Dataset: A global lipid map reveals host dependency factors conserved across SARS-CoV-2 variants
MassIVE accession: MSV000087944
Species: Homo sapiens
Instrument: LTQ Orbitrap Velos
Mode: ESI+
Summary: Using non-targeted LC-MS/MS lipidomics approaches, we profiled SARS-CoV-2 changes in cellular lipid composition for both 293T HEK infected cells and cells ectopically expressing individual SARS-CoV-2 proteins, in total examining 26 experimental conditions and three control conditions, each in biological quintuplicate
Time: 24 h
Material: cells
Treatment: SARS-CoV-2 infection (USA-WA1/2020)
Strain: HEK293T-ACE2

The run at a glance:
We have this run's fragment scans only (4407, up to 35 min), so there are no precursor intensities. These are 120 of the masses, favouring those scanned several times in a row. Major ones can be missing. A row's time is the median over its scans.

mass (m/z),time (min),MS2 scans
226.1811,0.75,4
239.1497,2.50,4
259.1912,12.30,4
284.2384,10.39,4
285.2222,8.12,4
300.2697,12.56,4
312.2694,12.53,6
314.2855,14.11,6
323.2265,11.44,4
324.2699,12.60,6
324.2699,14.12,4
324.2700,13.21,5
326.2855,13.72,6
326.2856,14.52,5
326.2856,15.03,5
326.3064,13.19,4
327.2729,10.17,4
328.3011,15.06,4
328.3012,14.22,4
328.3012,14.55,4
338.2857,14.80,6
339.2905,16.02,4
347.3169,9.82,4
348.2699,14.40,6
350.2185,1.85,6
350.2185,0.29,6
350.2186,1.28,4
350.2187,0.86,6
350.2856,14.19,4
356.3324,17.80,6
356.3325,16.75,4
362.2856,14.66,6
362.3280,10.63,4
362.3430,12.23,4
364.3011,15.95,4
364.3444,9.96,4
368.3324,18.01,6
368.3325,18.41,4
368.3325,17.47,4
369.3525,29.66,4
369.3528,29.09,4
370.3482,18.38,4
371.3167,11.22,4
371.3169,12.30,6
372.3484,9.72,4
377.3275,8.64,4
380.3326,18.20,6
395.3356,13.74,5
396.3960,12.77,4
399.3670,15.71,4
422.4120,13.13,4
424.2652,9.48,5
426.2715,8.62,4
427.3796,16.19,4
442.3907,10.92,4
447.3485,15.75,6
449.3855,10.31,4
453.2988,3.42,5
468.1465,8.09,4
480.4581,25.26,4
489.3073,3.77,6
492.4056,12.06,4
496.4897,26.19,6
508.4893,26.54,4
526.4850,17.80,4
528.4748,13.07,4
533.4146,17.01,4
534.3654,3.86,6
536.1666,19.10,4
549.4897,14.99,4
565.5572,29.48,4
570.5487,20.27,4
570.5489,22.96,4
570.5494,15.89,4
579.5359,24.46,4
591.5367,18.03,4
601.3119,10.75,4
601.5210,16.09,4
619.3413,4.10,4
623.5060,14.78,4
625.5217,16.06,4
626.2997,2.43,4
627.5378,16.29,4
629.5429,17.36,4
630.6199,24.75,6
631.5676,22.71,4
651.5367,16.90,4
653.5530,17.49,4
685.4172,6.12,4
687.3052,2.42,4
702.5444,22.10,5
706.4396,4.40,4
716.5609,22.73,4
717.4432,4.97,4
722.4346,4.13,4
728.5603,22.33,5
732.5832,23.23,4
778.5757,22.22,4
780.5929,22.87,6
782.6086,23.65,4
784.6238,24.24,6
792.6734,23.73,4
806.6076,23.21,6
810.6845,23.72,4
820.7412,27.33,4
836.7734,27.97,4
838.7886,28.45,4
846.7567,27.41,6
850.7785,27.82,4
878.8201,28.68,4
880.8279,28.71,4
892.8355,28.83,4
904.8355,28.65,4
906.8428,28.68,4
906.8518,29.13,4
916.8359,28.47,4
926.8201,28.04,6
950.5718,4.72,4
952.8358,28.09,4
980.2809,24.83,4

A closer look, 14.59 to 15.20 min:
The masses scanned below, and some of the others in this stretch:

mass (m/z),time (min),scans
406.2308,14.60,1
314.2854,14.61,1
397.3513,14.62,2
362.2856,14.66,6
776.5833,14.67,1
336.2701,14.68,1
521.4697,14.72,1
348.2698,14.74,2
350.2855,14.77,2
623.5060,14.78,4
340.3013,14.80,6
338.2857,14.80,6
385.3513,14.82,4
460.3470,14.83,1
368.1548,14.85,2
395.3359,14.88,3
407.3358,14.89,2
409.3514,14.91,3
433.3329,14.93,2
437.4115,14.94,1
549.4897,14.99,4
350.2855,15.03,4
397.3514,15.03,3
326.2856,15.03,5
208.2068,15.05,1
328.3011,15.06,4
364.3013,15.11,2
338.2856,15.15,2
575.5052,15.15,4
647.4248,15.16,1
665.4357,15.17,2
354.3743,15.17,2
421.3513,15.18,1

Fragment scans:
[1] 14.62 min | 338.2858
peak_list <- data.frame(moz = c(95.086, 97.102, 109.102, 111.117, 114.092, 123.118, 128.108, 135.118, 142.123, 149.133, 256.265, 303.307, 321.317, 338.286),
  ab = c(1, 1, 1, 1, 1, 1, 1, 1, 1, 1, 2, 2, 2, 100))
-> Fragments with one fitting formula: 135.118 C10H15+, 111.117 C8H15+, 109.102 C8H13+, 97.102 C7H13+, 95.086 C7H11+.

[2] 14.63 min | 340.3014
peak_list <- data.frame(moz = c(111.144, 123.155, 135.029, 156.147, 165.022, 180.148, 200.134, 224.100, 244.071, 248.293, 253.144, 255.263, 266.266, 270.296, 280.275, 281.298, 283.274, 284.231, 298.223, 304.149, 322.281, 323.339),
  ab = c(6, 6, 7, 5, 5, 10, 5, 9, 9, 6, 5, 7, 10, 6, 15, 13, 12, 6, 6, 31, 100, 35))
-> Best ion formula, uncertain: C24H38N+. A better scan would help confirm this. Some main peaks are unassigned, so the spectrum may be mixed.

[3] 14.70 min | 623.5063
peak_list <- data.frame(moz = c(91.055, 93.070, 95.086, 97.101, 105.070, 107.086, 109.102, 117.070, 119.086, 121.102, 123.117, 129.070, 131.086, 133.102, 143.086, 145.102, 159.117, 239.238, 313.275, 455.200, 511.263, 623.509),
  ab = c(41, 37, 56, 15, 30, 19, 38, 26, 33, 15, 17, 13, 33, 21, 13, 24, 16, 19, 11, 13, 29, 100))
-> Ion C41H67O4+, likely [M+H-H2O]+ of C41H68O5; structure open. (p = 0.96) Class: Glycerolipids.

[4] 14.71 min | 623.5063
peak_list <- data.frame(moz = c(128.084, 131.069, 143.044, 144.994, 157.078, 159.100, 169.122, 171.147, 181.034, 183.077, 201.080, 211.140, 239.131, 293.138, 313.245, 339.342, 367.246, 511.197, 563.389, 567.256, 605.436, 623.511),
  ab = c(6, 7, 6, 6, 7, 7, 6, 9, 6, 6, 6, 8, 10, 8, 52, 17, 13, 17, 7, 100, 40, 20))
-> Ion formula C41H67O4+; adduct and structure open. A better scan would help confirm this. Some main peaks are unassigned, so the spectrum may be mixed.

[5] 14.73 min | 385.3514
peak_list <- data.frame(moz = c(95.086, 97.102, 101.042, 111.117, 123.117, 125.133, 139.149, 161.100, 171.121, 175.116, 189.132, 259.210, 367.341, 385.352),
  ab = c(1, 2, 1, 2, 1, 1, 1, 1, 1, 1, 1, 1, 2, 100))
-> Best ion formula, uncertain: C24H49OS+. (p = 0.76)

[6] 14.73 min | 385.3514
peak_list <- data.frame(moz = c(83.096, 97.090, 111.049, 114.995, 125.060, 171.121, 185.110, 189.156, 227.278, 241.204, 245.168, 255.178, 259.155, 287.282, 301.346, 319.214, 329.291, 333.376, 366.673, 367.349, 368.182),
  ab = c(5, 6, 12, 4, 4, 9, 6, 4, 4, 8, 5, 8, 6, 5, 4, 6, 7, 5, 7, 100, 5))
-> Best ion formula, uncertain: C24H49OS+. A better scan would help confirm this. Some main peaks are unassigned, so the spectrum may be mixed.

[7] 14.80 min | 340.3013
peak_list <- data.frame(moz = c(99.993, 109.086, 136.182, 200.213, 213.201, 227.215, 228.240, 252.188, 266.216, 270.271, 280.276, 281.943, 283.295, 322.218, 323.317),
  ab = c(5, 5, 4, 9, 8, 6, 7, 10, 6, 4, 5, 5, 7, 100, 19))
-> Ion formula C24H38N+; adduct and structure open. A better scan would help confirm this. Some main peaks are unassigned, so the spectrum may be mixed.

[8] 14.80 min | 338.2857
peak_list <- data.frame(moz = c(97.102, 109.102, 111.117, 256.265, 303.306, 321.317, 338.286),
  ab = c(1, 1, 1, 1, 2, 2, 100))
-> Fragments with one fitting formula: 111.117 C8H15+, 109.102 C8H13+, 97.102 C7H13+.

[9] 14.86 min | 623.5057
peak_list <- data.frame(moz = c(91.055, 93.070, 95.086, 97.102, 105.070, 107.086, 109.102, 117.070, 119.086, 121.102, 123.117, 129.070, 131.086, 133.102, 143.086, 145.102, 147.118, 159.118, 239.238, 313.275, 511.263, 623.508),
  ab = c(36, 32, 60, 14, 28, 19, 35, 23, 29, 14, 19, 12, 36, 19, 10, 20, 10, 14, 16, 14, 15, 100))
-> Ion C41H67O4+, likely [M+H-H2O]+ of C41H68O5; structure open. (p = 0.96)

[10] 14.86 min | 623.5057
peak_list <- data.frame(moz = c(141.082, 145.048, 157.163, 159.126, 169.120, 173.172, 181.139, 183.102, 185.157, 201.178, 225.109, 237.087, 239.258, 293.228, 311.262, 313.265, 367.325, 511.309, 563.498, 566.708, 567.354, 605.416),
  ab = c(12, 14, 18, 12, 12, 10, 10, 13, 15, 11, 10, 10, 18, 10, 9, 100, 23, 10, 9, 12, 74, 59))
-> Ion formula C41H67O4+; adduct and structure open. A better scan would help confirm this. Some main peaks are unassigned, so the spectrum may be mixed.

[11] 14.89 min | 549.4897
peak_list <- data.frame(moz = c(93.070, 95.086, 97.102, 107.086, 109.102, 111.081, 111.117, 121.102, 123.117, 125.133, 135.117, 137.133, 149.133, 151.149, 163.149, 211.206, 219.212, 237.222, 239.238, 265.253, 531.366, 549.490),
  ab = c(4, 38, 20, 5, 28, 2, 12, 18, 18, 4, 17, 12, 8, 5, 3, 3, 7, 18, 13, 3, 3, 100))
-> Ion C35H65O4+, likely [M+H-H2O]+ of C35H66O5; structure open. (p = 0.92) Class: Glycerolipids.

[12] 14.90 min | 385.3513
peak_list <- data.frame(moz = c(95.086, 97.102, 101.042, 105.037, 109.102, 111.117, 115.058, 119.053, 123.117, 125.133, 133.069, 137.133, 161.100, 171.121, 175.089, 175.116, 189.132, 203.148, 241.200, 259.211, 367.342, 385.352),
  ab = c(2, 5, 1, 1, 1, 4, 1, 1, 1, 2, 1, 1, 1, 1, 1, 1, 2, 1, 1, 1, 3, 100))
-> Losses from the precursor: H2O to 367.342. Best ion formula, uncertain: C24H49OS+. (p = 0.76)

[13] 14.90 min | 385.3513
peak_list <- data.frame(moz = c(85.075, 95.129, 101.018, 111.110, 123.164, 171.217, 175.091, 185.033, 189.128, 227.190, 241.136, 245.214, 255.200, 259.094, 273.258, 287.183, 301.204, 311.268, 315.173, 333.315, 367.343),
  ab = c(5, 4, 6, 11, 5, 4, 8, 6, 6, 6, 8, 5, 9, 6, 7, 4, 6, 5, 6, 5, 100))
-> Best ion formula, uncertain: C24H49OS+. A better scan would help confirm this.

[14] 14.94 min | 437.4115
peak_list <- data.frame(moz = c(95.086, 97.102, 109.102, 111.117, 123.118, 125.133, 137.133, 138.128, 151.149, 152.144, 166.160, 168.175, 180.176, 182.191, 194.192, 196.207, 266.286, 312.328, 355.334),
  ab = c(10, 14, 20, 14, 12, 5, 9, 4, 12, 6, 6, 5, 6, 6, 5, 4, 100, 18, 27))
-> Best ion formula, uncertain: C27H53N2O2+. (p = 0.77)

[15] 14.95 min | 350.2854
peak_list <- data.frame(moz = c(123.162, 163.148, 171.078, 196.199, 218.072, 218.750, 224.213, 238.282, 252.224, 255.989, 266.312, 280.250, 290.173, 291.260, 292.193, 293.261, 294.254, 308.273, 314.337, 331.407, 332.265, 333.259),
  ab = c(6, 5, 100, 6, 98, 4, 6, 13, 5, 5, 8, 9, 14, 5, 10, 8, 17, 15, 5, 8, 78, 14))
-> Losses from the precursor: NH3 to 333.259. Fragments with one fitting formula: 163.148 C12H19+.

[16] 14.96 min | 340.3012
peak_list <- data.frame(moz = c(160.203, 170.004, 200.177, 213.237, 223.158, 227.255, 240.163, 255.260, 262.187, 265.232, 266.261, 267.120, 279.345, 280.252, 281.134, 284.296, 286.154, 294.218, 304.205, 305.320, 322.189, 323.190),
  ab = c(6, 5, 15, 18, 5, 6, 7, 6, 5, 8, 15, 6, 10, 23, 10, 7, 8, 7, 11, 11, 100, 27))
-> Ion formula C24H38N+; adduct and structure open. A better scan would help confirm this. Some main peaks are unassigned, so the spectrum may be mixed.

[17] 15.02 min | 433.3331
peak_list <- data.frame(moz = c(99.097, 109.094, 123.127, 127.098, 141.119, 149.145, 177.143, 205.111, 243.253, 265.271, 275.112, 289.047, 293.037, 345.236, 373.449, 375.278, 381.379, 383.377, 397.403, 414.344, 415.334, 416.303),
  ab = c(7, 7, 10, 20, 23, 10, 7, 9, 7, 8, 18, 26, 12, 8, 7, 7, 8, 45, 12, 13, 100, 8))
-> Best ion formula, uncertain: C27H45O4+. A better scan would help confirm this. Some main peaks are unassigned, so the spectrum may be mixed.

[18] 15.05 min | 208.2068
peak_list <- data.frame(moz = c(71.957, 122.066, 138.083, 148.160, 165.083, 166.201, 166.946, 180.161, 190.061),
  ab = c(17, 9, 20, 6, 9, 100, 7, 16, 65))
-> Best ion formula, uncertain: C14H26N+. Some main peaks are unassigned, so the spectrum may be mixed.

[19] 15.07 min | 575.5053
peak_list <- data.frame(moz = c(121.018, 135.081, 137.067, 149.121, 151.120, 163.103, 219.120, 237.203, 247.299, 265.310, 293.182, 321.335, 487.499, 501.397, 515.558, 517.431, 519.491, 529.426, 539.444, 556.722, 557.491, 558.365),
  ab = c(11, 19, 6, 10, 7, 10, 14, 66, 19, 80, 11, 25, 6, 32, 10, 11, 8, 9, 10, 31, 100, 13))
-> Best ion formula, uncertain: C37H67O4+. Some main peaks are unassigned, so the spectrum may be mixed.

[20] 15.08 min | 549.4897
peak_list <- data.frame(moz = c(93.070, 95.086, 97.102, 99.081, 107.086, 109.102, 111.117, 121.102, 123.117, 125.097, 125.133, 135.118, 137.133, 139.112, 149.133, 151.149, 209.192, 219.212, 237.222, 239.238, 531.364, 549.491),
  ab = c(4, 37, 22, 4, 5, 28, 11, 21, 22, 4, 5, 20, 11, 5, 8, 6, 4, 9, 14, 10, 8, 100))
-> Ion formula C35H65O4+; adduct and structure open. (p = 0.99) Class: Glycerolipids.

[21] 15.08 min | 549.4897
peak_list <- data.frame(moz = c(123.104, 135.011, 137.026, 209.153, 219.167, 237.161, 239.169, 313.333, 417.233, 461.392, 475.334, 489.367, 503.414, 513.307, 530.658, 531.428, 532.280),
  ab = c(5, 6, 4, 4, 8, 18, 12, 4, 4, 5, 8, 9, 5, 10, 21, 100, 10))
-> Ion formula C35H65O4+; adduct and structure open. A better scan would help confirm this. Some main peaks are unassigned, so the spectrum may be mixed.

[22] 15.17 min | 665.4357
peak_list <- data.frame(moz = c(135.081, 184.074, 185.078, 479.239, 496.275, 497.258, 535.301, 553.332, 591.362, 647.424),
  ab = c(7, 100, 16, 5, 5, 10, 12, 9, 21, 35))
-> Losses from the precursor: H2O to 647.424. Fragments with one fitting formula: 135.081 C9H11O+.

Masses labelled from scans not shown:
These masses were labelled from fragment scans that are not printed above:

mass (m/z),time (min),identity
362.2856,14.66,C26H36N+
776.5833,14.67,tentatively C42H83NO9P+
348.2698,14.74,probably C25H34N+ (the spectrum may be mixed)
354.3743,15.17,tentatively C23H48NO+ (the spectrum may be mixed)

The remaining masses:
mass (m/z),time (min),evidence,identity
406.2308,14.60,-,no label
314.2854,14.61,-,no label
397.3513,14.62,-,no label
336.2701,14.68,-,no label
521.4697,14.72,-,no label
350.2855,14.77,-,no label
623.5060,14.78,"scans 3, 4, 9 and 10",probably C41H68O5 [M+H-H2O]+
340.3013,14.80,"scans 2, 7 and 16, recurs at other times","tentatively C24H38N+ (the spectrum may be mixed) (perhaps background, or a peak's tail)"
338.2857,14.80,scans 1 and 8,no label
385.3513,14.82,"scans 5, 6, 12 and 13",tentatively C24H49OS+
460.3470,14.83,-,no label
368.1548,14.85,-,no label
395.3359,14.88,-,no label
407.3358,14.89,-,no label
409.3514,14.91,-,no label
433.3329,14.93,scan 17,tentatively C27H45O4+ (the spectrum may be mixed)
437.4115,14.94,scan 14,tentatively C27H53N2O2+
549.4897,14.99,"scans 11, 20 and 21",probably C35H66O5 [M+H-H2O]+
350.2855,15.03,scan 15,no label
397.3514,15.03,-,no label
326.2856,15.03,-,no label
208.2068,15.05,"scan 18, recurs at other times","tentatively C14H26N+ (the spectrum may be mixed) (perhaps background, or a peak's tail)"
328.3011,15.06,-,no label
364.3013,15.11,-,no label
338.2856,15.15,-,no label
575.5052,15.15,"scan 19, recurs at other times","tentatively C37H67O4+ (the spectrum may be mixed) (perhaps background, or a peak's tail)"
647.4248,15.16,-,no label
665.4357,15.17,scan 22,no label
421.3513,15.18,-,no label